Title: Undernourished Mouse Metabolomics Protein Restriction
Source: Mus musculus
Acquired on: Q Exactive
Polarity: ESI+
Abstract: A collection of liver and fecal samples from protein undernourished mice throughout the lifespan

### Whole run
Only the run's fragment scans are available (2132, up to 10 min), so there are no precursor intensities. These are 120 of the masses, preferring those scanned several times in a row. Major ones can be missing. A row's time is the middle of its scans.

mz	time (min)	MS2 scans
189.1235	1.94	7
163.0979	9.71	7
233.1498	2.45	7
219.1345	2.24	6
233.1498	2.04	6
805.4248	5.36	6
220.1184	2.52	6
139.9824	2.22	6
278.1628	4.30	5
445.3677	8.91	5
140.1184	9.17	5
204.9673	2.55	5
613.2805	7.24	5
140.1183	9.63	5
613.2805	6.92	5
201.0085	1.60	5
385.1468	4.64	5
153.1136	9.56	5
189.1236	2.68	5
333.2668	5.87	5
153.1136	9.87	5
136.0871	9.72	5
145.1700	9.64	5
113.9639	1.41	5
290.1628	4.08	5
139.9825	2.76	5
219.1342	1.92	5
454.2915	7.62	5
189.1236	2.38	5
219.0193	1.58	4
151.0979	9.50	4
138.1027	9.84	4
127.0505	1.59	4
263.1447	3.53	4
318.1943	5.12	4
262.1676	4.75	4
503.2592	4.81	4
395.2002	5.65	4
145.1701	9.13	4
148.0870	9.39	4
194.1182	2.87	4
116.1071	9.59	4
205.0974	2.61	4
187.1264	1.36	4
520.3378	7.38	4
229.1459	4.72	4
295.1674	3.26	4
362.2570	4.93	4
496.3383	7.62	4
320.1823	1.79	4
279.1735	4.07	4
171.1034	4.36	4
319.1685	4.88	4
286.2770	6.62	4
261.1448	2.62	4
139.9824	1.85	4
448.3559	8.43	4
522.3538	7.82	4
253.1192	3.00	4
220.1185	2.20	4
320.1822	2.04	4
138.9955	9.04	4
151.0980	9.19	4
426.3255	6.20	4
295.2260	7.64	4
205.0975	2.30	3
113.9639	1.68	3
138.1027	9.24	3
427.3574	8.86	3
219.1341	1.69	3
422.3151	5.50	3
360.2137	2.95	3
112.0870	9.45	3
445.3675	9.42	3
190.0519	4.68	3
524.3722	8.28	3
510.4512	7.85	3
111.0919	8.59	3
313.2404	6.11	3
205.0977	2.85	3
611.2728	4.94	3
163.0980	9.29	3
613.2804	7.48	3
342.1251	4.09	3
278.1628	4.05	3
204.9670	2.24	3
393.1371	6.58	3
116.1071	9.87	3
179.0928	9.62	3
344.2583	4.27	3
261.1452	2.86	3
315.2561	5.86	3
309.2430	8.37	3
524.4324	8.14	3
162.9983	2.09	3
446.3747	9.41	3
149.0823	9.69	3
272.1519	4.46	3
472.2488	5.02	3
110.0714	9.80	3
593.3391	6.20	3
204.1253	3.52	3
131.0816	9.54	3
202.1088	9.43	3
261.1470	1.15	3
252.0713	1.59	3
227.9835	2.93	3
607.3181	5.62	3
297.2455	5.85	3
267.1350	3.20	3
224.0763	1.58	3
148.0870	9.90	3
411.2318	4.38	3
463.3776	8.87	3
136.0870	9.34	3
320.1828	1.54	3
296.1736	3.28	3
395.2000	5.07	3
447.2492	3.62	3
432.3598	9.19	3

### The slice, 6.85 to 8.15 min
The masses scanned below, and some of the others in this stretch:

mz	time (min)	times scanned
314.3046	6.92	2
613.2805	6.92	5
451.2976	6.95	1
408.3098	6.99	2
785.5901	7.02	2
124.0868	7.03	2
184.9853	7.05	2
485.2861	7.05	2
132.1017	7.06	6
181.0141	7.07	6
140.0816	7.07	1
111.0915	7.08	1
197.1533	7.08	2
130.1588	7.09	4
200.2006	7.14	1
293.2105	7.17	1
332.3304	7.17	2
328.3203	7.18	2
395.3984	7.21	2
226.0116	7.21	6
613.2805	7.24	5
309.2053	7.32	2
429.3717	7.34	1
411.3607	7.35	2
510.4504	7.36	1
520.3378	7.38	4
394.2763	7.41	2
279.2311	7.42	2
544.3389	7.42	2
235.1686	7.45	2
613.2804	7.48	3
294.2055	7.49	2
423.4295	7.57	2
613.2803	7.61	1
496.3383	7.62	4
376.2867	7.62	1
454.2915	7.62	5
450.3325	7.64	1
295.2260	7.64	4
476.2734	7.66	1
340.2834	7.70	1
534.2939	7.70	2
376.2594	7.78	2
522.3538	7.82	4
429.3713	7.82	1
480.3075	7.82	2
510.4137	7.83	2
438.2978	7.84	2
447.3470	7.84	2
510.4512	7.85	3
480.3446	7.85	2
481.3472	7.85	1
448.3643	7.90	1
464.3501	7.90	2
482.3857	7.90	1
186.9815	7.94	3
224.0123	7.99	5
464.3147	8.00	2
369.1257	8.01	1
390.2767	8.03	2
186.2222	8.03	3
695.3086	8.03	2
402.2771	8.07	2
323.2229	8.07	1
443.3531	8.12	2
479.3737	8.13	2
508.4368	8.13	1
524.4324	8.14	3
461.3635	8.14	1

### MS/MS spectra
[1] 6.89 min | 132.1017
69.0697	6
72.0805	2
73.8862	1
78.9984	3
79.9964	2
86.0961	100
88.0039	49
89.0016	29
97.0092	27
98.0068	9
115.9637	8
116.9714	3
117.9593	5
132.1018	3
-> C6H14NO2+; most likely C6H13NO2 as [M+H]+. No structure assigned. Much of the strong signal is not assigned to this ion.

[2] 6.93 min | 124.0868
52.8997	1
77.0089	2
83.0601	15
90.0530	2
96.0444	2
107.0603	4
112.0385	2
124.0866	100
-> Composition C6H10N3+; not identified further. This scan alone may not settle the call. Confidence 0.96.
Assigned peaks:
- 83.0601 C4H7N2+ loss of C2H3N
- 107.0603 C6H7N2+ loss of NH3
- 124.0866 C6H10N3+ (precursor)

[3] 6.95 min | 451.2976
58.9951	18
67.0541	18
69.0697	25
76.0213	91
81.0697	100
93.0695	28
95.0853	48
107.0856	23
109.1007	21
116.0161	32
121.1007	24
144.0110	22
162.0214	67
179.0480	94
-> C25H43N2O3S+; most likely C25H42N2O3S as [M+H]+. No structure assigned. Confidence 0.79. Likely class: Carboxylic acids and derivatives.
Candidates for C25H42N2O3S [M+H]+, with the chance of each:
- 47% S-[(2E,6E,10E)-geranylgeranyl]-cysteinylglycine, CC(C)=CCCC(C)=CCCC(C)=CCCC(C)=CCSCC(N)C(=O)NCC(=O)O
- 53% other
Assigned peaks:
- 58.9951 C2H3S+
- 67.0541 C5H7+
- 69.0697 C5H9+
- 76.0213 C2H6NS+
- 81.0697 C6H9+
- 93.0695 C7H9+
- 95.0853 C7H11+
- 107.0856 C8H11+
- 109.1007 C8H13+
- 116.0161 C4H6NOS+
- 121.1007 C9H13+
- 144.0110 C5H6NO2S+
- 162.0214 C5H8NO3S+

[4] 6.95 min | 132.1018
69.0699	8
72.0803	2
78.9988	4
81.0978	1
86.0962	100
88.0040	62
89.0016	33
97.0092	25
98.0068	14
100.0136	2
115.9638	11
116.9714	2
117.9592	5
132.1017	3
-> C6H14NO2+; most likely C6H13NO2 as [M+H]+. No structure assigned. Much of the strong signal is not assigned to this ion.

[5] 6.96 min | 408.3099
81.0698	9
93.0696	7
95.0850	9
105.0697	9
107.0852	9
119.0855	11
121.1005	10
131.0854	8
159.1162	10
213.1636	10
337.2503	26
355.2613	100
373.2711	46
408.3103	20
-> Tentatively 7alpha-hydroxy-3-oxo-5beta-cholan-24-oate, CC(CCC(=O)O)C1CCC2C3C(O)CC4CC(=O)CCC4(C)C3CCC12C or a related isomer (C24H38O4, [M+NH4]+). Confidence 0.66. Likely class: Steroids and steroid derivatives.
Assigned peaks:
- 81.0698 C6H9+
- 93.0696 C7H9+
- 95.0850 C7H11+
- 105.0697 C8H9+
- 107.0852 C8H11+
- 119.0855 C9H11+
- 121.1005 C9H13+
- 131.0854 C10H11+
- 159.1162 C12H15+
- 213.1636 C16H21+
- 337.2503 C24H33O+
- 355.2613 C24H35O2+ loss of 2 H2O + NH3
- 373.2711 C24H37O3+ loss of H2O + NH3
- 408.3103 C24H42NO4+ (precursor)

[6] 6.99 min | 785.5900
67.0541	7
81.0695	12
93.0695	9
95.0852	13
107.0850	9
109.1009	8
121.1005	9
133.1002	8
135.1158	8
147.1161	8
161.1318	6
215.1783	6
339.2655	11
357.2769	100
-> Tentative composition C48H81O8+. This scan alone may not settle the call. Confidence 0.79.
Assigned peaks:
- 67.0541 C5H7+
- 81.0695 C6H9+
- 93.0695 C7H9+
- 95.0852 C7H11+
- 107.0850 C8H11+
- 109.1009 C8H13+
- 121.1005 C9H13+
- 133.1002 C10H13+
- 135.1158 C10H15+
- 147.1161 C11H15+
- 161.1318 C12H17+
- 215.1783 C16H23+
- 339.2655 C24H35O+
- 357.2769 C24H37O2+

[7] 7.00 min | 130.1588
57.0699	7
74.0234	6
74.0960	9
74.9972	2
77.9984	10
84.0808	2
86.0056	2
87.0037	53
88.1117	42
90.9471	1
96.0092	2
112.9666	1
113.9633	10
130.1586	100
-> Composition C8H20N+; not identified further.

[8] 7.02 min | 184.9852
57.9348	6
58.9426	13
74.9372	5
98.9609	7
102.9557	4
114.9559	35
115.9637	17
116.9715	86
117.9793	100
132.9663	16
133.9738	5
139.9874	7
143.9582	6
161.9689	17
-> Likely inorganic or metal-containing ion. Confidence 0.80.

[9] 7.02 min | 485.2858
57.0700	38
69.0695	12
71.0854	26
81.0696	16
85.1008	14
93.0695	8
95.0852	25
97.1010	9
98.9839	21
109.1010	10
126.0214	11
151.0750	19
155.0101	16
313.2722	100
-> A weak lead: LPG 16:0, C22H45O9P, [M+H]+. This scan alone may not settle the call. Confidence 0.59.
Assigned peaks:
- 57.0700 C4H9+
- 69.0695 C5H9+
- 71.0854 C5H11+
- 81.0696 C6H9+
- 85.1008 C6H13+
- 93.0695 C7H9+
- 95.0852 C7H11+
- 97.1010 C7H13+
- 98.9839 H4O4P+
- 109.1010 C8H13+
- 151.0750 C9H11O2+
- 155.0101 C3H8O5P+
- 313.2722 C19H37O3+ loss of C3H9O6P

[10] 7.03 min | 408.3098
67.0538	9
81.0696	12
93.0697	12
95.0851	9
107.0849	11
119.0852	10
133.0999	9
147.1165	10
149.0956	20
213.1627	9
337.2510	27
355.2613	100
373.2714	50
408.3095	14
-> C24H42NO4+; most likely C24H38O4 as [M+NH4]+. No structure assigned. Confidence 0.93. Likely class: Steroids and steroid derivatives.
Candidates for C24H38O4 [M+NH4]+, with the chance of each:
- 21% 12alpha-hydroxy-3-oxo-5beta-cholan-24-oate, CC(CCC(=O)O)C1CCC2C3CCC4CC(=O)CCC4(C)C3CC(O)C12C
- 20% 7alpha-hydroxy-3-oxo-5beta-cholan-24-oate, CC(CCC(=O)O)C1CCC2C3C(O)CC4CC(=O)CCC4(C)C3CCC12C
- 5% 6beta-Hydroxy-3-oxo-5beta-cholan-24-oic Acid, CC(CCC(=O)O)C1CCC2C3CC(O)C4CC(=O)CCC4(C)C3CCC12C
- 54% other
Assigned peaks:
- 67.0538 C5H7+
- 81.0696 C6H9+
- 93.0697 C7H9+
- 95.0851 C7H11+
- 107.0849 C8H11+
- 119.0852 C9H11+
- 133.0999 C10H13+
- 147.1165 C11H15+
- 149.0956 C10H13O+
- 213.1627 C16H21+
- 337.2510 C24H33O+
- 355.2613 C24H35O2+ loss of 2 H2O + NH3
- 373.2714 C24H37O3+ loss of H2O + NH3
- 408.3095 C24H42NO4+ (precursor)

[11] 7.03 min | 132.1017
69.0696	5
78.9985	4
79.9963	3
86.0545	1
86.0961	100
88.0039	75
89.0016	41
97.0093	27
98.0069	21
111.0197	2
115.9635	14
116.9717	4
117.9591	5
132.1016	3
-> C6H14NO2+; most likely C6H13NO2 as [M+H]+. No structure assigned. Much of the strong signal is not assigned to this ion.

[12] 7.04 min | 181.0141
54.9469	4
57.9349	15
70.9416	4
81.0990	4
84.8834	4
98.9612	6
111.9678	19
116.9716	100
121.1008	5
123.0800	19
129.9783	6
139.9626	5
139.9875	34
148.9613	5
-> Likely inorganic or metal-containing ion. Confidence 0.80.

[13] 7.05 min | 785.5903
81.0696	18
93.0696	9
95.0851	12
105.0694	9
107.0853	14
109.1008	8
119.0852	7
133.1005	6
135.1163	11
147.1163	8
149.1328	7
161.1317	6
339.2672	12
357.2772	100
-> Composition C48H81O8+; not identified further. Confidence 1.00. Likely class: Steroids and steroid derivatives.
Assigned peaks:
- 81.0696 C6H9+
- 93.0696 C7H9+
- 95.0851 C7H11+
- 105.0694 C8H9+
- 107.0853 C8H11+
- 109.1008 C8H13+
- 119.0852 C9H11+
- 133.1005 C10H13+
- 135.1163 C10H15+
- 147.1163 C11H15+
- 149.1328 C11H17+
- 161.1317 C12H17+
- 339.2672 C24H35O+
- 357.2772 C24H37O2+

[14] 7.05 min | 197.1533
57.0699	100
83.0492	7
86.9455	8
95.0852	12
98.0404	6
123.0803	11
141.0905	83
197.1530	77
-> Tentative composition C12H21O2+. This scan alone may not settle the call. Confidence 0.61.
Candidates for C12H20O2 [M+H]+, with the chance of each:
- 24% 2-tert-butyl-5,5-dimethylcyclohexane-1,3-dione, CC1(C)CC(=O)C(C(C)(C)C)C(=O)C1
- 3% 5,5-dimethyl-3-(2-methylpropoxy)cyclohex-2-en-1-one, CC(C)COC1=CC(=O)CC(C)(C)C1
- 73% other
Assigned peaks:
- 57.0699 C4H9+ loss of C8H12O2
- 83.0492 C5H7O+ loss of C7H14O
- 95.0852 C7H11+ loss of C5H10O2
- 123.0803 C8H11O+ loss of C4H10O
- 141.0905 C8H13O2+ loss of C4H8
- 197.1530 C12H21O2+ (precursor)

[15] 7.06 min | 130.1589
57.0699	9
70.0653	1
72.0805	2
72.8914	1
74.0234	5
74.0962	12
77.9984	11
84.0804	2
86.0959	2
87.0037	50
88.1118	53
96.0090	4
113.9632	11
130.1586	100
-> Composition C8H20N+; not identified further.

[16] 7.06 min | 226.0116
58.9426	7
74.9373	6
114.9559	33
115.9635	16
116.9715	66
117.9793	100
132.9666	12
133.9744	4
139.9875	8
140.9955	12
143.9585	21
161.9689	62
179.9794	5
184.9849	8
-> Likely inorganic or metal-containing ion. Confidence 0.80.

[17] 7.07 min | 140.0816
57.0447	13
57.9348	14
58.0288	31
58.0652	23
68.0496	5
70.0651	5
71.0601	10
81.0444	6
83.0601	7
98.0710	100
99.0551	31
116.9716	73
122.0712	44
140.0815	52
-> Tentative composition C6H10N3O+. This scan alone may not settle the call. Confidence 0.85.
Assigned peaks:
- 57.0447 C2H5N2+ loss of C4H5NO
- 58.0288 C2H4NO+ loss of C4H6N2
- 58.0652 C3H8N+ loss of C3H2N2O
- 68.0496 C4H6N+ loss of C2H4N2O
- 70.0651 C4H8N+ loss of C2H2N2O
- 71.0601 C3H7N2+ loss of C3H3NO
- 81.0444 C4H5N2+ loss of C2H5NO
- 83.0601 C4H7N2+ loss of C2H3NO
- 98.0710 C4H8N3+ loss of C2H2O
- 99.0551 C4H7N2O+ loss of C2H3N
- 122.0712 C6H8N3+ loss of H2O
- 140.0815 C6H10N3O+ (precursor)

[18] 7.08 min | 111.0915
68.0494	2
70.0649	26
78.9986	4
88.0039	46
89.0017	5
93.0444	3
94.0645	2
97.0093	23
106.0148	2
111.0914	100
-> Tentative composition C6H11N2+. This scan alone may not settle the call.

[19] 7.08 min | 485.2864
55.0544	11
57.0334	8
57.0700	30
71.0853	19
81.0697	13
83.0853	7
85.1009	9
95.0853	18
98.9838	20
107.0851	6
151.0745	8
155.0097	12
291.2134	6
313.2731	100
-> A weak lead: LPG 16:0, C22H45O9P, [M+H]+. This scan alone may not settle the call. Confidence 0.57.
Assigned peaks:
- 55.0544 C4H7+
- 57.0334 C3H5O+
- 57.0700 C4H9+
- 71.0853 C5H11+
- 81.0697 C6H9+
- 83.0853 C6H11+
- 85.1009 C6H13+
- 95.0853 C7H11+
- 98.9838 H4O4P+
- 107.0851 C8H11+
- 151.0745 C9H11O2+
- 155.0097 C3H8O5P+
- 313.2731 C19H37O3+ loss of C3H9O6P

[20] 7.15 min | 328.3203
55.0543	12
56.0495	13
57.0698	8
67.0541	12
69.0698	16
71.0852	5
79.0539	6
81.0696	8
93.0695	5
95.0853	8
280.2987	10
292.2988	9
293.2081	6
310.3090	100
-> C20H42NO2+; most likely C20H41NO2 as [M+H]+. No structure assigned. Confidence 0.97.
Assigned peaks:
- 55.0543 C4H7+
- 56.0495 C3H6N+
- 57.0698 C4H9+
- 67.0541 C5H7+
- 69.0698 C5H9+
- 71.0852 C5H11+
- 79.0539 C6H7+
- 81.0696 C6H9+
- 93.0695 C7H9+
- 95.0853 C7H11+
- 280.2987 C19H38N+ loss of CH4O2
- 292.2988 C20H38N+ loss of 2 H2O
- 310.3090 C20H40NO+ loss of H2O

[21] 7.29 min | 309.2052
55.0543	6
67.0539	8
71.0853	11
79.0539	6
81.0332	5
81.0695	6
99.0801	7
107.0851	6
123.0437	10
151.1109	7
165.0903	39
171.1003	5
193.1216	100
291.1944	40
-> Tentative composition C18H29O4+. This scan alone may not settle the call. Confidence 0.81.
Assigned peaks:
- 55.0543 C4H7+
- 67.0539 C5H7+
- 71.0853 C5H11+
- 79.0539 C6H7+
- 81.0332 C5H5O+
- 81.0695 C6H9+
- 99.0801 C6H11O+
- 107.0851 C8H11+
- 123.0437 C7H7O2+ loss of C11H22O2
- 151.1109 C10H15O+ loss of C8H14O3
- 165.0903 C10H13O2+ loss of C8H16O2
- 171.1003 C9H15O3+ loss of C9H14O
- 193.1216 C12H17O2+ loss of C6H12O2
- 291.1944 C18H27O3+ loss of H2O

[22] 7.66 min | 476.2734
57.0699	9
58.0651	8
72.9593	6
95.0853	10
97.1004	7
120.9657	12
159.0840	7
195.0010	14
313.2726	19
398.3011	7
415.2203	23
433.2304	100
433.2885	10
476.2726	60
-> A weak lead: LPE 16:0, C21H44NO7P, [M+Na]+. Confidence 0.58.
Assigned peaks:
- 57.0699 C4H9+
- 58.0651 C3H8N+
- 95.0853 C7H11+
- 97.1004 C7H13+
- 313.2726 C19H37O3+ loss of C2H7NNaO4P
- 415.2203 C19H37NaO6P+ loss of C2H7NO
- 433.2304 C19H39NaO7P+ loss of C2H5N
- 476.2726 C21H44NNaO7P+ (precursor)

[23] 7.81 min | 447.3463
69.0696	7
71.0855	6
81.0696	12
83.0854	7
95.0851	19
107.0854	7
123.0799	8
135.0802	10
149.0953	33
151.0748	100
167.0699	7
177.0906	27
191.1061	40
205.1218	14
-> Tentatively 13'-Carboxy-gamma-tocopherol, Cc1c(O)cc2c(c1C)OC(C)(CCCC(C)CCCC(C)CCCC(C)C(=O)O)CC2 or a related isomer (C28H46O4, [M+H]+). Confidence 0.56.
Assigned peaks:
- 69.0696 C5H9+
- 71.0855 C5H11+
- 81.0696 C6H9+
- 83.0854 C6H11+
- 95.0851 C7H11+
- 107.0854 C8H11+
- 123.0799 C8H11O+
- 135.0802 C9H11O+
- 149.0953 C10H13O+
- 151.0748 C9H11O2+
- 167.0699 C9H11O3+
- 177.0906 C11H13O2+
- 191.1061 C12H15O2+
- 205.1218 C13H17O2+

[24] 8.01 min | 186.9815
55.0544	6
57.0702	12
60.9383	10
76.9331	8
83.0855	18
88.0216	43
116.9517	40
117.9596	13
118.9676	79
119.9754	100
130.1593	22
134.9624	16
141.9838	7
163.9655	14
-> Likely inorganic or metal-containing ion. Confidence 0.80.

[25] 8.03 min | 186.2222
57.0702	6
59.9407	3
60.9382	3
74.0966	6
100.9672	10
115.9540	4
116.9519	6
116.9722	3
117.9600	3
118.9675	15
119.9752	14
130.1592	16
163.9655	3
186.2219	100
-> Composition C12H28N+; not identified further.

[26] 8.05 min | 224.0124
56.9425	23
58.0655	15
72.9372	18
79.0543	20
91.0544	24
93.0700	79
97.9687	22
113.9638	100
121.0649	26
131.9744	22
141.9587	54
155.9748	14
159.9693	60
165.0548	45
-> Likely inorganic or metal-containing ion. Confidence 0.80.

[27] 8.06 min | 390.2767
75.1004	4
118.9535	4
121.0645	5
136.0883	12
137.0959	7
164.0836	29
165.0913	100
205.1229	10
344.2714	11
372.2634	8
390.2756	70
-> Tentative composition C22H36N3O3+. Confidence 0.61.
Assigned peaks:
- 121.0645 C8H9O+
- 137.0959 C9H13O+
- 165.0913 C10H13O2+
- 205.1229 C13H17O2+ loss of C9H19N3O
- 344.2714 C21H34N3O+ loss of CH2O2
- 372.2634 C22H34N3O2+ loss of H2O
- 390.2756 C22H36N3O3+ (precursor)

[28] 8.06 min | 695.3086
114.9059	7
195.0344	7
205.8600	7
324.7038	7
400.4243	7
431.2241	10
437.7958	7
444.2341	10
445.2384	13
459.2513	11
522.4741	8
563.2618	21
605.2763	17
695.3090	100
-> Tentative composition C39H43N4O8+. This scan alone may not settle the call. Confidence 0.70.
Candidates for C39H42N4O8 [M+H]+, with the chance of each:
- 20% C=Cc1c(C)c2cc3[nH]c(cc4nc(cc5nc(cc1[nH]2)C(C)=C5CCC(=O)OC1OC(CO)C(O)C1O)C(CCC(=O)O)=C4C)c(C)c3C=C
- 80% other
Assigned peaks:
- 605.2763 C36H37N4O5+ loss of C3H6O3
- 695.3090 C39H43N4O8+ (precursor)

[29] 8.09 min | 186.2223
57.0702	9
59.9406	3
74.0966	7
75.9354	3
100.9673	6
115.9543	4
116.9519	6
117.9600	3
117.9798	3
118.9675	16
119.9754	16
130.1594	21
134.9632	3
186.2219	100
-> Composition C12H28N+; not identified further.

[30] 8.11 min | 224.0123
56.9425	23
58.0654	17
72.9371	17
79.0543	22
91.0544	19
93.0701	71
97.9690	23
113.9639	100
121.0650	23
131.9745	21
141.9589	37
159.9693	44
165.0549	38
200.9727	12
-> Likely inorganic or metal-containing ion. This scan alone may not settle the call. Confidence 0.78.

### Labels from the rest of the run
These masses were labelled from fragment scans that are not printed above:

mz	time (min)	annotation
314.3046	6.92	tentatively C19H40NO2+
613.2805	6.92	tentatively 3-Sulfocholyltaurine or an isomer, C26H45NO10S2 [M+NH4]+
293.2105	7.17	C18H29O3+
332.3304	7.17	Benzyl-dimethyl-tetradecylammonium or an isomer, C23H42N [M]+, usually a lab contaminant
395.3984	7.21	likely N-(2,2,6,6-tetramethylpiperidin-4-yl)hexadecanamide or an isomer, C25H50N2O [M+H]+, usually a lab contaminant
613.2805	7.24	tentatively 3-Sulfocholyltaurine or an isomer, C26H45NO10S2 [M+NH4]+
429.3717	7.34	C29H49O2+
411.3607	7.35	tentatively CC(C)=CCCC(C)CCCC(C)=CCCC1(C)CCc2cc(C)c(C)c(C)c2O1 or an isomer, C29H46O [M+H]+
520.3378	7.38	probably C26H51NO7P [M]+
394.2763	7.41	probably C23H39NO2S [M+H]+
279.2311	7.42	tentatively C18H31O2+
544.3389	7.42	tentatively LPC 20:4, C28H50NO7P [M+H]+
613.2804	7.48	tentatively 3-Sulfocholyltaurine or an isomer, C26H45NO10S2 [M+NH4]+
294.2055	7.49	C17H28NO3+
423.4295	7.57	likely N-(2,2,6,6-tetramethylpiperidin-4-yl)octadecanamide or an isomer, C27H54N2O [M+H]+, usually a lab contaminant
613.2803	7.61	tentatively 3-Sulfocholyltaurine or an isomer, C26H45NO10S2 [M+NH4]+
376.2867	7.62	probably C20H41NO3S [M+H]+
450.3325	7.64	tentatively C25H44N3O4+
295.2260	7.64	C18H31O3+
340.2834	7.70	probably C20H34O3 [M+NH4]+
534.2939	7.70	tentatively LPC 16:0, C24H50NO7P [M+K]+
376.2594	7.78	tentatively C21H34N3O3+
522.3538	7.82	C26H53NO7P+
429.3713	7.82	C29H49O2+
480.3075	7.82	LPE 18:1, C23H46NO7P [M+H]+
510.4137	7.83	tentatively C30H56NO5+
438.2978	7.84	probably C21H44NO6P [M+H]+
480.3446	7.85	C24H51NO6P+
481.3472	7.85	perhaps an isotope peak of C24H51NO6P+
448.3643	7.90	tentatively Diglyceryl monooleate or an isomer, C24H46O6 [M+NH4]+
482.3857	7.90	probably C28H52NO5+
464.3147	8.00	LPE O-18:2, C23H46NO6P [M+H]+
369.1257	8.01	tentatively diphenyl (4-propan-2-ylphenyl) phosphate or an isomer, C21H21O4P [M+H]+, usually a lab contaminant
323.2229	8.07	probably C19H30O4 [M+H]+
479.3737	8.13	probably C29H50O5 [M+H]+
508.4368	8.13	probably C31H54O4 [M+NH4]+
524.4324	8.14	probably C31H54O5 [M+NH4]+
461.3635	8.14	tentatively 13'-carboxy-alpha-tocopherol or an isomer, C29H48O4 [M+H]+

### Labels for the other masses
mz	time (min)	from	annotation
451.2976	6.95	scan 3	probably C25H42N2O3S [M+H]+
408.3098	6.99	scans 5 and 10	tentatively 7alpha-hydroxy-3-oxo-5beta-cholan-24-oate or an isomer, C24H38O4 [M+NH4]+
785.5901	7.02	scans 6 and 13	tentatively C48H81O8+
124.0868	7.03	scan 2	probably C6H10N3+
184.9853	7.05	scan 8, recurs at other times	probably an inorganic or metal-containing ion (perhaps background, or a peak's tail)
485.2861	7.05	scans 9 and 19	tentatively LPG 16:0, C22H45O9P [M+H]+
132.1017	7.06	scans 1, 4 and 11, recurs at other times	probably C6H13NO2 [M+H]+ (the spectrum may be mixed) (perhaps background, or a peak's tail)
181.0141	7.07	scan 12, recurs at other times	probably an inorganic or metal-containing ion (perhaps background, or a peak's tail)
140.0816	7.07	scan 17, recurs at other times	tentatively C6H10N3O+ (perhaps background, or a peak's tail)
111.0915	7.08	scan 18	tentatively C6H11N2+
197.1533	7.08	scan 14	tentatively C12H21O2+
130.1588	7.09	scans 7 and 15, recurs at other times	probably C8H20N+ (perhaps background, or a peak's tail)
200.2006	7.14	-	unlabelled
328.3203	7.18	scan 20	probably C20H41NO2 [M+H]+
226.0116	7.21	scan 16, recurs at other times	probably an inorganic or metal-containing ion (perhaps background, or a peak's tail)
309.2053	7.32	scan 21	tentatively C18H29O4+
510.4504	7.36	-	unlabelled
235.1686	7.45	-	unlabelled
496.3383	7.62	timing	probably [M+H]+ of the molecule that gives 534.2939 (tentatively LPC 16:0)
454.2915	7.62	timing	probably [M+H]+ of the molecule that gives 476.2734 (tentatively LPE 16:0)
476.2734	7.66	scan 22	tentatively LPE 16:0, C21H44NO7P [M+Na]+
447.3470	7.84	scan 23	tentatively 13'-Carboxy-gamma-tocopherol or an isomer, C28H46O4 [M+H]+
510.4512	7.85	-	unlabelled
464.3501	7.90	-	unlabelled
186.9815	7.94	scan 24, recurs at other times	probably an inorganic or metal-containing ion (perhaps background, or a peak's tail)
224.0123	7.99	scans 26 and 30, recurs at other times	probably an inorganic or metal-containing ion (perhaps background, or a peak's tail)
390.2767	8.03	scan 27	tentatively C22H36N3O3+
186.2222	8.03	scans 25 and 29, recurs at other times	probably C12H28N+ (perhaps background, or a peak's tail)
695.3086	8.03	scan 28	tentatively C39H43N4O8+
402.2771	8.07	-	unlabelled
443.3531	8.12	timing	probably [M+H-H2O]+ of the molecule that gives 461.3635 (tentatively 13'-carboxy-alpha-tocopherol or an isomer)

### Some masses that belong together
- At 7.66 min, 2 masses probably come from one molecule, tentatively LPE 16:0 (C21H44NO7P): 476.2734 [M+Na]+ and 454.2915 [M+H]+.
- At 7.70 min, 2 masses probably come from one molecule, tentatively LPC 16:0 (C24H50NO7P): 534.2939 [M+K]+ and 496.3383 [M+H]+.
- At 8.14 min, 2 masses probably come from one molecule, tentatively 13'-carboxy-alpha-tocopherol or an isomer (C29H48O4): 461.3635 [M+H]+ and 443.3531 [M+H-H2O]+.